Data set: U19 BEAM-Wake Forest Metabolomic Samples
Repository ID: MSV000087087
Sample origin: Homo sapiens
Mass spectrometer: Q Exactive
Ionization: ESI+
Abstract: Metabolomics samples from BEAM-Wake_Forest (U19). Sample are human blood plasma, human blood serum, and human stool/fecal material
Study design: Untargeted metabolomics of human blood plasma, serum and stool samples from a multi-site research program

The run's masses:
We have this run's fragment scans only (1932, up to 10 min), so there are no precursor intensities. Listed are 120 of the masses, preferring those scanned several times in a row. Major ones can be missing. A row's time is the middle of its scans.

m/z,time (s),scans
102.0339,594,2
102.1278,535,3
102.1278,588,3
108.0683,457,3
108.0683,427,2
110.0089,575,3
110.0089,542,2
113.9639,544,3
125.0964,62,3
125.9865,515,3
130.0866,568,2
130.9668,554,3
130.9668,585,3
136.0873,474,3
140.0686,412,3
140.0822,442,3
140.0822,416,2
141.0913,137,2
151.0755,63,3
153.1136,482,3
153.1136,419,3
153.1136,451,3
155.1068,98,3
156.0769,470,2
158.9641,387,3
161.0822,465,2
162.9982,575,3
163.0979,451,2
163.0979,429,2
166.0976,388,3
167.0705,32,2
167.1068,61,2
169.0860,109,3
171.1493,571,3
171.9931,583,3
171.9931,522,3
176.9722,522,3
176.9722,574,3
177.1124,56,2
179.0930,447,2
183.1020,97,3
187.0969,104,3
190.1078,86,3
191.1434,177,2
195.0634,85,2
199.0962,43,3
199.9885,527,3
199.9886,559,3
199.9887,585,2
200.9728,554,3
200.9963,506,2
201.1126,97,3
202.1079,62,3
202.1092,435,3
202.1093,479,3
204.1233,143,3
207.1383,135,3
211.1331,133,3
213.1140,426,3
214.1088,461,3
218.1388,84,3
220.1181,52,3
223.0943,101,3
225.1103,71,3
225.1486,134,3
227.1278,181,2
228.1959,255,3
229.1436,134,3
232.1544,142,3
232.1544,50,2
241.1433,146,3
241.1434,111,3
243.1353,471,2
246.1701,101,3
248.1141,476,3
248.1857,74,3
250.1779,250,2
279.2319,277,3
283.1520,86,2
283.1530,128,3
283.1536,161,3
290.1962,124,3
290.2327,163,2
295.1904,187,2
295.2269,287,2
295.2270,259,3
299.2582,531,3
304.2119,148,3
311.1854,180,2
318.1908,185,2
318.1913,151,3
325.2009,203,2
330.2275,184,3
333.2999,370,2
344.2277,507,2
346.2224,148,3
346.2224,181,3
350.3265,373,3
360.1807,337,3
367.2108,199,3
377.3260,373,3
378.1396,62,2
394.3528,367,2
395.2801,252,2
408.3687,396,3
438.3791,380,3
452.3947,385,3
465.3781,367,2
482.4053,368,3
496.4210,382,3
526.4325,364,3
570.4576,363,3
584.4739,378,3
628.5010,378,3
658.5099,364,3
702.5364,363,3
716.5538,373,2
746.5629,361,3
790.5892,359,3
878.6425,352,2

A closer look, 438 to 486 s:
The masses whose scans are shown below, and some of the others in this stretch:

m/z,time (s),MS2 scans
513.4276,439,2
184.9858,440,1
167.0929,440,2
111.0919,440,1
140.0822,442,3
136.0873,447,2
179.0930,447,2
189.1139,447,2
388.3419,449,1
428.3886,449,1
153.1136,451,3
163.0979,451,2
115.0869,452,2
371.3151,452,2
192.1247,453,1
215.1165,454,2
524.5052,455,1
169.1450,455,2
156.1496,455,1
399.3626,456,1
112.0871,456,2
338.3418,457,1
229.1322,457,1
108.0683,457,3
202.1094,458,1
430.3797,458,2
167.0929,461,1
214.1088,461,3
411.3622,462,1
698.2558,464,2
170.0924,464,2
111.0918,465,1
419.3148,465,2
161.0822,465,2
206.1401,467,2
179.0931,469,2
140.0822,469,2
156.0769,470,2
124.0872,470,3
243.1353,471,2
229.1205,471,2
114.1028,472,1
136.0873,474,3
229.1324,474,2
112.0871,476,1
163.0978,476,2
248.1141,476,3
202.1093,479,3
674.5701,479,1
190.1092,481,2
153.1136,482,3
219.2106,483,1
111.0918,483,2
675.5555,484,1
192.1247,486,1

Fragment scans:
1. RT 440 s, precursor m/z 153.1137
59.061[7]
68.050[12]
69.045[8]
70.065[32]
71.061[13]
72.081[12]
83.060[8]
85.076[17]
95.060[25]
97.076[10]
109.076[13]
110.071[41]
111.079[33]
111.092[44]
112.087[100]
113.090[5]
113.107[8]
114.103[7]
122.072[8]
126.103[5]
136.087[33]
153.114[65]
Composition C7H13N4+; not identified further.
Peaks: 59.061 = C2H7N2+ (C5H6N2 lost); 68.050 = C4H6N+ (C3H7N3 lost); 69.045 = C3H5N2+ (C4H8N2 lost); 70.065 = C4H8N+ (C3H5N3 lost); 71.061 = C3H7N2+ (C4H6N2 lost); 72.081 = C4H10N+ (C3H3N3 lost); 83.060 = C4H7N2+ (C3H6N2 lost); 85.076 = C4H9N2+ (C3H4N2 lost); 95.060 = C5H7N2+ (C2H6N2 lost); 97.076 = C5H9N2+ (C2H4N2 lost); 109.076 = C6H9N2+ (CH4N2 lost); 110.071 = C5H8N3+ (C2H5N lost); 111.092 = C6H11N2+ (CH2N2 lost); 112.087 = C5H10N3+ (C2H3N lost); 113.107 = C6H13N2+ (CN2 lost); 114.103 = C5H12N3+ (C2HN lost); 122.072 = C6H8N3+ (CH5N lost); 126.103 = C6H12N3+ (HCN lost); 136.087 = C7H10N3+ (NH3 lost); 153.114 = precursor

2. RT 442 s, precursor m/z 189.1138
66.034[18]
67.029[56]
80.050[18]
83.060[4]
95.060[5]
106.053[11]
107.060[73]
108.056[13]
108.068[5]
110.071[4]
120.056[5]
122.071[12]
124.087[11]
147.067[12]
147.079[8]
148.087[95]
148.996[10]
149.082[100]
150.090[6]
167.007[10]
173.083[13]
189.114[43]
Best ion formula, uncertain: C10H13N4+.
Peaks: 66.034 = C4H4N+; 67.029 = C3H3N2+; 80.050 = C5H6N+; 83.060 = C4H7N2+; 95.060 = C5H7N2+ (C5H6N2 lost); 106.053 = C6H6N2+•; 107.060 = C6H7N2+ (C4H6N2 lost); 108.056 = C5H6N3+ (C5H7N lost); 110.071 = C5H8N3+ (C5H5N lost); 120.056 = C6H6N3+ (C4H7N lost); 122.071 = C6H8N3+ (C4H5N lost); 124.087 = C6H10N3+ (C4H3N lost); 147.067 = C7H7N4+ (C3H6 lost); 148.087 = C8H10N3+ (C2H3N lost); 149.082 = C7H9N4+ (C3H4 lost); 173.083 = C9H9N4+ (CH4 lost); 189.114 = precursor

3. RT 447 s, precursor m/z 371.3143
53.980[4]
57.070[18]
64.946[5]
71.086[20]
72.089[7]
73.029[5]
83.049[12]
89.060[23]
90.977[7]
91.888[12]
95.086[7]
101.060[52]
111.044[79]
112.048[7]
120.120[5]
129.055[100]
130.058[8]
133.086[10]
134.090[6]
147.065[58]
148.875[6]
[M+H]+ of C22H42O4. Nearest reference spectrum Di(2-ethylhexyl) adipate, CCCCC(CC)COC(=O)CCCCC(=O)OCC(CC)CCCC; the fit is partial, so an isomer is as likely.
Peaks: 57.070 = C4H9+; 71.086 = C5H11+; 83.049 = C5H7O+; 101.060 = C5H9O2+; 111.044 = C6H7O2+; 129.055 = C6H9O3+; 147.065 = C6H11O4+

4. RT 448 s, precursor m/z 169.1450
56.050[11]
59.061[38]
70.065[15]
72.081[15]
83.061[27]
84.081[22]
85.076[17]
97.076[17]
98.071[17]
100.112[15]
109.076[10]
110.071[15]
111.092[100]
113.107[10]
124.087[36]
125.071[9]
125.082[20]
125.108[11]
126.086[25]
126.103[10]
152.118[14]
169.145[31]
Ion C8H17N4+, likely [M+H]+ of C8H16N4; structure open.
Peaks: 56.050 = C3H6N+; 59.061 = C2H7N2+; 70.065 = C4H8N+ (C4H9N3 lost); 72.081 = C4H10N+ (C4H7N3 lost); 83.061 = C4H7N2+ (C4H10N2 lost); 84.081 = C5H10N+ (C3H7N3 lost); 85.076 = C4H9N2+ (C4H8N2 lost); 97.076 = C5H9N2+ (C3H8N2 lost); 98.071 = C4H8N3+ (C4H9N lost); 100.112 = C6H14N+ (C2H3N3 lost); 109.076 = C6H9N2+ (C2H8N2 lost); 110.071 = C5H8N3+ (C3H9N lost); 111.092 = C6H11N2+ (C2H6N2 lost); 113.107 = C6H13N2+ (C2H4N2 lost); 124.087 = C6H10N3+ (C2H7N lost); 125.082 = C5H9N4+ (C3H8 lost); 125.108 = C7H13N2+ (CH4N2 lost); 126.103 = C6H12N3+ (C2H5N lost); 152.118 = C8H14N3+ (NH3 lost); 169.145 = precursor

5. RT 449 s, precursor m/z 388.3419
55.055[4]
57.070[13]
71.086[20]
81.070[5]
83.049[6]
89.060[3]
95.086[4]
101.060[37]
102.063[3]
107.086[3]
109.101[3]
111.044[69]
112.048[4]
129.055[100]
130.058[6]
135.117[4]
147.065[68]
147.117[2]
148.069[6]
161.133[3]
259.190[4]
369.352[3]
Comes out with scan 3, and together they fit one molecule, C22H42O4, as [M+H]+ there and [M+NH4]+ here. C22H42O4, seen as [M+NH4]+; assigned to Di(2-ethylhexyl) adipate, CCCCC(CC)COC(=O)CCCCC(=O)OCC(CC)CCCC. Class: Fatty Acyls.
Peaks: 57.070 = C4H9+ from *CCCC; 71.086 = C5H11+; 81.070 = C6H9+; 83.049 = C5H7O+; 101.060 = C5H9O2+; 111.044 = C6H7O2+; 129.055 = C6H9O3+; 147.065 = C6H11O4+
Structure candidates for C22H42O4 [M+NH4]+, most likely first: 0.91 Di(2-ethylhexyl) adipate, CCCCC(CC)COC(=O)CCCCC(=O)OCC(CC)CCCC; 0.09 something else

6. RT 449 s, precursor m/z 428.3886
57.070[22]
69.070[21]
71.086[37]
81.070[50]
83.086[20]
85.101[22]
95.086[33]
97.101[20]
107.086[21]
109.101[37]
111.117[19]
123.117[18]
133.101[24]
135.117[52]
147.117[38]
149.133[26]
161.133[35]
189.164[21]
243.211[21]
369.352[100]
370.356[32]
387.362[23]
Best ion formula, uncertain: C29H50NO+.
Peaks: 57.070 = C4H9+; 69.070 = C5H9+; 71.086 = C5H11+; 81.070 = C6H9+; 83.086 = C6H11+; 85.101 = C6H13+; 95.086 = C7H11+; 97.101 = C7H13+; 107.086 = C8H11+; 109.101 = C8H13+; 111.117 = C8H15+; 123.117 = C9H15+; 133.101 = C10H13+; 135.117 = C10H15+; 147.117 = C11H15+; 149.133 = C11H17+; 161.133 = C12H17+; 189.164 = C14H21+; 243.211 = C18H27+; 369.352 = C27H45+ (C2H5NO lost); 387.362 = C27H47O+ (C2H3N lost)

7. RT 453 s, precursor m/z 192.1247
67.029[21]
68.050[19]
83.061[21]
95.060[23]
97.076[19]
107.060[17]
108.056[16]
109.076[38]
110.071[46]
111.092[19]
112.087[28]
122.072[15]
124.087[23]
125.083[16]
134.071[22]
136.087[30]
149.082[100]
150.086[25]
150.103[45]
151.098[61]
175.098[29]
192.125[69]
Best ion formula, uncertain: C9H14N5+.
Peaks: 67.029 = C3H3N2+; 68.050 = C4H6N+; 83.061 = C4H7N2+; 95.060 = C5H7N2+ (C4H7N3 lost); 97.076 = C5H9N2+ (C4H5N3 lost); 107.060 = C6H7N2+ (C3H7N3 lost); 108.056 = C5H6N3+ (C4H8N2 lost); 109.076 = C6H9N2+ (C3H5N3 lost); 110.071 = C5H8N3+ (C4H6N2 lost); 111.092 = C6H11N2+ (C3H3N3 lost); 112.087 = C5H10N3+ (C4H4N2 lost); 122.072 = C6H8N3+ (C3H6N2 lost); 124.087 = C6H10N3+ (C3H4N2 lost); 125.083 = C5H9N4+ (C4H5N lost); 134.071 = C7H8N3+ (C2H6N2 lost); 136.087 = C7H10N3+ (C2H4N2 lost); 149.082 = C7H9N4+ (C2H5N lost); 150.103 = C8H12N3+ (CH2N2 lost); 151.098 = C7H11N4+ (C2H3N lost); 175.098 = C9H11N4+ (NH3 lost); 192.125 = precursor

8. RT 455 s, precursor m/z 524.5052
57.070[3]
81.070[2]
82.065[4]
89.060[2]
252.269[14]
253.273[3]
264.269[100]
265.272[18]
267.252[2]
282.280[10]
Fragments are those of a ceramide. Mass fits Cer 18:1;O2/15:0, C33H65NO3, as [M+H]+. Double-bond positions are not determined.
Peaks: 82.065 = C5H8N+; 252.269 = C17H34N+; 264.269 = C18H34N+; 282.280 = C18H36NO+

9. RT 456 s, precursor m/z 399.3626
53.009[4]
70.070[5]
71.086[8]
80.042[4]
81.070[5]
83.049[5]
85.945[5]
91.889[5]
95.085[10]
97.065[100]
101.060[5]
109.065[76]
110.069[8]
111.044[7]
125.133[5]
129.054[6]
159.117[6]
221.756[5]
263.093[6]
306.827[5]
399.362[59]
Ion C28H47O+, likely [M+H]+ of C28H46O; structure open.
Peaks: 71.086 = C5H11+; 81.070 = C6H9+; 83.049 = C5H7O+; 95.085 = C7H11+; 97.065 = C6H9O+; 109.065 = C7H9O+; 125.133 = C9H17+; 159.117 = C12H15+; 399.362 = precursor

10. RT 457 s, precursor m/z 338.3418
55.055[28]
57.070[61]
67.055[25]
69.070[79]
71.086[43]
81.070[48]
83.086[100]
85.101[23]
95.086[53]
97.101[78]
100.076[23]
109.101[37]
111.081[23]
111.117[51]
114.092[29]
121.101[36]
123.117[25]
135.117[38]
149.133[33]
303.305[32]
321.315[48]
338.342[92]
Lipid FA 22:1 amide (C22H43NO, [M+H]+), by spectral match. The chain is known only by its carbons and double bonds.
Peaks: 55.055 = C4H7+; 57.070 = C4H9+; 67.055 = C5H7+; 69.070 = C5H9+; 71.086 = C5H11+; 81.070 = C6H9+; 83.086 = C6H11+; 85.101 = C6H13+; 95.086 = C7H11+; 97.101 = C7H13+; 100.076 = C5H10NO+; 109.101 = C8H13+; 111.081 = C7H11O+; 111.117 = C8H15+; 114.092 = C6H12NO+; 121.101 = C9H13+; 123.117 = C9H15+; 135.117 = C10H15+; 149.133 = C11H17+; 303.305 = C22H39+ (H2O + NH3 lost); 321.315 = C22H41O+ (NH3 lost); 338.342 = precursor

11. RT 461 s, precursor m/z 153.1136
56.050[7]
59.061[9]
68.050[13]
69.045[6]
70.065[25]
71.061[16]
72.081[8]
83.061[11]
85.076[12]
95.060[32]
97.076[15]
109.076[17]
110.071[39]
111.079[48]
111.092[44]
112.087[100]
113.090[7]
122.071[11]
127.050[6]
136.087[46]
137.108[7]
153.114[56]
Composition C7H13N4+; not identified further.
Peaks: 56.050 = C3H6N+ (C4H7N3 lost); 59.061 = C2H7N2+ (C5H6N2 lost); 68.050 = C4H6N+ (C3H7N3 lost); 69.045 = C3H5N2+ (C4H8N2 lost); 70.065 = C4H8N+ (C3H5N3 lost); 71.061 = C3H7N2+ (C4H6N2 lost); 72.081 = C4H10N+ (C3H3N3 lost); 83.061 = C4H7N2+ (C3H6N2 lost); 85.076 = C4H9N2+ (C3H4N2 lost); 95.060 = C5H7N2+ (C2H6N2 lost); 97.076 = C5H9N2+ (C2H4N2 lost); 109.076 = C6H9N2+ (CH4N2 lost); 110.071 = C5H8N3+ (C2H5N lost); 111.092 = C6H11N2+ (CH2N2 lost); 112.087 = C5H10N3+ (C2H3N lost); 122.071 = C6H8N3+ (CH5N lost); 136.087 = C7H10N3+ (NH3 lost); 153.114 = precursor

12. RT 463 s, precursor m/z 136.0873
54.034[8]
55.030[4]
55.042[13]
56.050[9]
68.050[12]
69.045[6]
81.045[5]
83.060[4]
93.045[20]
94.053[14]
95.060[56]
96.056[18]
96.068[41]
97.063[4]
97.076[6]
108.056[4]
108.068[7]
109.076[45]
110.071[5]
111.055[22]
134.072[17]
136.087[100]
Composition C7H10N3+; not identified further.
Peaks: 54.034 = C3H4N+ (C4H6N2 lost); 55.030 = C2H3N2+ (C5H7N lost); 56.050 = C3H6N+ (C4H4N2 lost); 68.050 = C4H6N+ (C3H4N2 lost); 69.045 = C3H5N2+ (C4H5N lost); 81.045 = C4H5N2+ (C3H5N lost); 83.060 = C4H7N2+ (C3H3N lost); 93.045 = C5H5N2+ (C2H5N lost); 94.053 = C5H6N2+•; 95.060 = C5H7N2+ (C2H3N lost); 96.056 = C4H6N3+ (C3H4 lost); 97.076 = C5H9N2+ (C2HN lost); 108.056 = C5H6N3+ (C2H4 lost); 108.068 = C6H8N2+•; 109.076 = C6H9N2+ (HCN lost); 110.071 = C5H8N3+ (C2H2 lost); 136.087 = precursor

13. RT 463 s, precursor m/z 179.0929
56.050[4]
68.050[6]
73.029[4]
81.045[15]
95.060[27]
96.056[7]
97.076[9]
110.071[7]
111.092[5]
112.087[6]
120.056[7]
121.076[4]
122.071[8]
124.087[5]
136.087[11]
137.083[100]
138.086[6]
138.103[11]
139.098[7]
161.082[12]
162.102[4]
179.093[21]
Composition C8H11N4O+; not identified further.
Peaks: 56.050 = C3H6N+; 68.050 = C4H6N+; 81.045 = C4H5N2+ (C4H6N2O lost); 95.060 = C5H7N2+ (C3H4N2O lost); 96.056 = C4H6N3+ (C4H5NO lost); 97.076 = C5H9N2+ (C3H2N2O lost); 110.071 = C5H8N3+ (C3H3NO lost); 111.092 = C6H11N2+ (C2N2O lost); 112.087 = C5H10N3+ (C3HNO lost); 120.056 = C6H6N3+ (C2H5NO lost); 121.076 = C7H9N2+ (CH2N2O lost); 122.071 = C6H8N3+ (C2H3NO lost); 124.087 = C6H10N3+ (C2HNO lost); 136.087 = C7H10N3+ (HNCO lost); 137.083 = C6H9N4+ (C2H2O lost); 161.082 = C8H9N4+ (H2O lost); 179.093 = precursor

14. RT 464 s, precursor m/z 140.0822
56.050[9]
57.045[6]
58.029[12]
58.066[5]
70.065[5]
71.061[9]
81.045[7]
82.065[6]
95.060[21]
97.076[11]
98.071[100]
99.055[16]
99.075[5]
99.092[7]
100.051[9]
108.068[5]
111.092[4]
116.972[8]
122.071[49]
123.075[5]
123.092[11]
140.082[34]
Ion C6H10N3O+, likely [M+H]+ of C6H9N3O; structure open.
Peaks: 56.050 = C3H6N+ (C3H4N2O lost); 57.045 = C2H5N2+ (C4H5NO lost); 58.029 = C2H4NO+ (C4H6N2 lost); 58.066 = C3H8N+ (C3H2N2O lost); 70.065 = C4H8N+ (C2H2N2O lost); 71.061 = C3H7N2+ (C3H3NO lost); 81.045 = C4H5N2+ (C2H5NO lost); 82.065 = C5H8N+ (CH2N2O lost); 95.060 = C5H7N2+ (CH3NO lost); 97.076 = C5H9N2+ (HNCO lost); 98.071 = C4H8N3+ (C2H2O lost); 99.055 = C4H7N2O+ (C2H3N lost); 100.051 = C3H6N3O+ (C3H4 lost); 122.071 = C6H8N3+ (H2O lost); 140.082 = precursor

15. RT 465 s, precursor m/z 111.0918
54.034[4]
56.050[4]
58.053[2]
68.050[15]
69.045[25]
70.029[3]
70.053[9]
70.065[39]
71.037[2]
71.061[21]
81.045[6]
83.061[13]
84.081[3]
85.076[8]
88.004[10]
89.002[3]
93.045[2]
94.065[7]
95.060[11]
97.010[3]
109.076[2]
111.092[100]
Composition C6H11N2+; not identified further.
Peaks: 54.034 = C3H4N+ (C3H7N lost); 56.050 = C3H6N+ (C3H5N lost); 68.050 = C4H6N+ (C2H5N lost); 69.045 = C3H5N2+ (C3H6 lost); 70.065 = C4H8N+ (C2H3N lost); 71.061 = C3H7N2+ (C3H4 lost); 81.045 = C4H5N2+ (C2H6 lost); 83.061 = C4H7N2+ (C2H4 lost); 84.081 = C5H10N+ (HCN lost); 85.076 = C4H9N2+ (C2H2 lost); 94.065 = C6H8N+ (NH3 lost); 95.060 = C5H7N2+ (CH4 lost); 111.092 = precursor

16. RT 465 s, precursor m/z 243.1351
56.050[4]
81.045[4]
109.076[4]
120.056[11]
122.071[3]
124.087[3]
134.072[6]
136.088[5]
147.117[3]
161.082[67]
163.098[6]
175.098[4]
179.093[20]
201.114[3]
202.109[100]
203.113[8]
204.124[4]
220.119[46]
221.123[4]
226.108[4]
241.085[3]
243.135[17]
Composition C12H15N6+; not identified further. This ion alone may not settle the call.
Peaks: 56.050 = C3H6N+; 120.056 = C6H6N3+; 134.072 = C7H8N3+; 136.088 = C7H10N3+; 161.082 = C8H9N4+ (C4H6N2 lost); 163.098 = C8H11N4+ (C4H4N2 lost); 202.109 = C10H12N5+ (C2H3N lost); 204.124 = C10H14N5+ (C2HN lost); 243.135 = precursor

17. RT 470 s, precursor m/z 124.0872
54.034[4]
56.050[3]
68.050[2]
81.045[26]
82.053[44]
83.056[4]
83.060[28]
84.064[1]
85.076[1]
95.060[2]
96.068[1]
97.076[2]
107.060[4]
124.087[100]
Composition C6H10N3+; not identified further.
Peaks: 54.034 = C3H4N+ (C3H6N2 lost); 56.050 = C3H6N+ (C3H4N2 lost); 81.045 = C4H5N2+ (C2H5N lost); 83.060 = C4H7N2+ (C2H3N lost); 95.060 = C5H7N2+ (CH3N lost); 107.060 = C6H7N2+ (NH3 lost); 124.087 = precursor

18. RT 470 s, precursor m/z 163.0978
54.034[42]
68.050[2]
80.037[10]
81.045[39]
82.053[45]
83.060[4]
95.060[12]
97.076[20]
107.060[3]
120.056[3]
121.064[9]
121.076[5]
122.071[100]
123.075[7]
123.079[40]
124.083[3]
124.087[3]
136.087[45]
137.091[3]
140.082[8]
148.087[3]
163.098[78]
Composition C8H11N4+; not identified further.
Peaks: 54.034 = C3H4N+; 80.037 = C4H4N2+•; 81.045 = C4H5N2+ (C4H6N2 lost); 95.060 = C5H7N2+ (C3H4N2 lost); 97.076 = C5H9N2+ (C3H2N2 lost); 121.076 = C7H9N2+ (CH2N2 lost); 122.071 = C6H8N3+ (C2H3N lost); 136.087 = C7H10N3+ (HCN lost); 163.098 = precursor

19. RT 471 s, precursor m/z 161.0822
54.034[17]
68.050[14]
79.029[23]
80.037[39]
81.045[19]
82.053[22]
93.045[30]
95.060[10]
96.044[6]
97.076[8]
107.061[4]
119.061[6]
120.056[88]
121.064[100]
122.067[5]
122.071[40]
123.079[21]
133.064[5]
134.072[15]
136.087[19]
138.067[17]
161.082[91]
Composition C8H9N4+; not identified further.
Peaks: 54.034 = C3H4N+; 68.050 = C4H6N+ (C4H3N3 lost); 79.029 = C4H3N2+ (C4H6N2 lost); 80.037 = C4H4N2+•; 81.045 = C4H5N2+ (C4H4N2 lost); 93.045 = C5H5N2+ (C3H4N2 lost); 95.060 = C5H7N2+ (C3H2N2 lost); 107.061 = C6H7N2+ (C2H2N2 lost); 119.061 = C7H7N2+ (CH2N2 lost); 120.056 = C6H6N3+ (C2H3N lost); 121.064 = C6H7N3+•; 122.071 = C6H8N3+ (C2HN lost); 134.072 = C7H8N3+ (HCN lost); 161.082 = precursor

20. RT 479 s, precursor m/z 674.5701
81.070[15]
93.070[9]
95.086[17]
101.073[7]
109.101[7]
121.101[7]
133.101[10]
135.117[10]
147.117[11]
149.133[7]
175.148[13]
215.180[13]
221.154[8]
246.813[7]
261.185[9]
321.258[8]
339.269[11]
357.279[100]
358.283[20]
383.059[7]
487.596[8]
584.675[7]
Ion C42H76NO5+, likely [M+NH4]+ of C42H72O5; structure open.
Peaks: 81.070 = C6H9+; 93.070 = C7H9+; 95.086 = C7H11+; 109.101 = C8H13+; 121.101 = C9H13+; 133.101 = C10H13+; 135.117 = C10H15+; 147.117 = C11H15+; 149.133 = C11H17+; 175.148 = C13H19+; 215.180 = C16H23+; 221.154 = C14H21O2+; 261.185 = C17H25O2+; 321.258 = C24H33+; 339.269 = C24H35O+; 357.279 = C24H37O2+
Structure candidates for C42H72O5 [M+NH4]+, most likely first: 0.16 CCCCCCCCC=CCCCCCCCC(=O)OC1CC2CC(O)CCC2(C)C2CCC3(C)C(C(C)CCC(=O)O)CCC3C12; 0.06 CCCCCCCCC=CCCCCCCCC(=O)OC1CCC2(C)C(C1)CC(O)C1C2CCC2(C)C(C(C)CCC(=O)O)CCC12 (in silico); 0.78 something else

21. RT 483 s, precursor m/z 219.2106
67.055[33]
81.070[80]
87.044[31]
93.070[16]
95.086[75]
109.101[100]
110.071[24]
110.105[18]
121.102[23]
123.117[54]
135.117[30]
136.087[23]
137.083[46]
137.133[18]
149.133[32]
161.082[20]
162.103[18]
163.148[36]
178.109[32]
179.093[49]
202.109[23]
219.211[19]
Composition C16H27+; not identified further.
Peaks: 67.055 = C5H7+; 81.070 = C6H9+; 93.070 = C7H9+; 95.086 = C7H11+; 109.101 = C8H13+; 121.102 = C9H13+ (C7H14 lost); 123.117 = C9H15+ (C7H12 lost); 135.117 = C10H15+ (C6H12 lost); 137.133 = C10H17+ (C6H10 lost); 149.133 = C11H17+ (C5H10 lost); 163.148 = C12H19+ (C4H8 lost); 219.211 = precursor

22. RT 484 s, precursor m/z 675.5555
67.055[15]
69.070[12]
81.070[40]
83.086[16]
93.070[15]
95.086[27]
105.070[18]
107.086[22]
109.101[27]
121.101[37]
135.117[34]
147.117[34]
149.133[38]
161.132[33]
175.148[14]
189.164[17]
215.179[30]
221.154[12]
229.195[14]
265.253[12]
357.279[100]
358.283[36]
Best ion formula, uncertain: C42H75O6+.
Peaks: 67.055 = C5H7+; 69.070 = C5H9+; 81.070 = C6H9+; 83.086 = C6H11+; 93.070 = C7H9+; 95.086 = C7H11+; 105.070 = C8H9+; 107.086 = C8H11+; 109.101 = C8H13+; 121.101 = C9H13+; 135.117 = C10H15+; 147.117 = C11H15+; 149.133 = C11H17+; 161.132 = C12H17+; 175.148 = C13H19+; 189.164 = C14H21+; 215.179 = C16H23+; 221.154 = C14H21O2+; 229.195 = C17H25+; 265.253 = C18H33O+; 357.279 = C24H37O2+

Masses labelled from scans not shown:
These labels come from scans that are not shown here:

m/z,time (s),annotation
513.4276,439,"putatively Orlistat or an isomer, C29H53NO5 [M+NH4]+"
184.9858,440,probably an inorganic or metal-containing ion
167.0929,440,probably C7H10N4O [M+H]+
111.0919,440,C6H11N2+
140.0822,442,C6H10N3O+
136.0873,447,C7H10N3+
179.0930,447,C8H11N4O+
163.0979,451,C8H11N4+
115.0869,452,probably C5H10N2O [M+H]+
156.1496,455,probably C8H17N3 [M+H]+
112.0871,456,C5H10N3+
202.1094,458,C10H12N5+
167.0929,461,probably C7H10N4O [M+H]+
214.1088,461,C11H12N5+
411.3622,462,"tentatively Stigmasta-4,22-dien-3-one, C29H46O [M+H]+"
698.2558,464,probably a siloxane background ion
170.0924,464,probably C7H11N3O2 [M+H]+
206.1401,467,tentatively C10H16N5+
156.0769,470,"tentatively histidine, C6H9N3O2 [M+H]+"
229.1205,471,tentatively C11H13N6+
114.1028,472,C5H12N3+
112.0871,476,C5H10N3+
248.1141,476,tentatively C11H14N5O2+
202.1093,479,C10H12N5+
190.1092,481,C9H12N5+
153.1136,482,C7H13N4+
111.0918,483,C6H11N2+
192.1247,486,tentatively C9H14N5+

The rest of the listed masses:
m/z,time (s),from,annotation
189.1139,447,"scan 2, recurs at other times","tentatively C10H13N4+ (perhaps background, or a peak's tail)"
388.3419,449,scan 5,"Di(2-ethylhexyl) adipate, C22H42O4 [M+NH4]+, usually a lab contaminant"
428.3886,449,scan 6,tentatively C29H50NO+
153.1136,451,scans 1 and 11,C7H13N4+
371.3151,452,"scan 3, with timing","probably [M+H]+ of the molecule that gives 388.3419 (Di(2-ethylhexyl) adipate), usually a lab contaminant"
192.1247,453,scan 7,tentatively C9H14N5+
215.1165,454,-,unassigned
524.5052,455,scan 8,"Cer 18:1;O2/15:0, C33H65NO3 [M+H]+"
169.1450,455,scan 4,probably C8H16N4 [M+H]+
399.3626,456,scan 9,probably C28H46O [M+H]+
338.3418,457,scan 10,"putatively FA 22:1 amide, C22H43NO [M+H]+, usually a lab contaminant"
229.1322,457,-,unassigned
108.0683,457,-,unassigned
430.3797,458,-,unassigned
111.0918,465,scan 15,C6H11N2+
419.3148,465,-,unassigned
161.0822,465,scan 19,C8H9N4+
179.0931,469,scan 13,C8H11N4O+
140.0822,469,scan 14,probably C6H9N3O [M+H]+
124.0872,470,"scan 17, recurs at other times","C6H10N3+ (perhaps background, or a peak's tail)"
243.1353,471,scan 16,probably C12H15N6+
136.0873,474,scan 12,C7H10N3+
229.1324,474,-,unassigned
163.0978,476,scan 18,C8H11N4+
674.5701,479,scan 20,probably C42H72O5 [M+NH4]+
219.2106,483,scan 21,C16H27+
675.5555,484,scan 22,tentatively C42H75O6+

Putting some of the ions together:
- At 449 s, 2 masses probably come from one molecule, Di(2-ethylhexyl) adipate (C22H42O4), usually a lab contaminant: 388.3419 [M+NH4]+ and 371.3151 [M+H]+.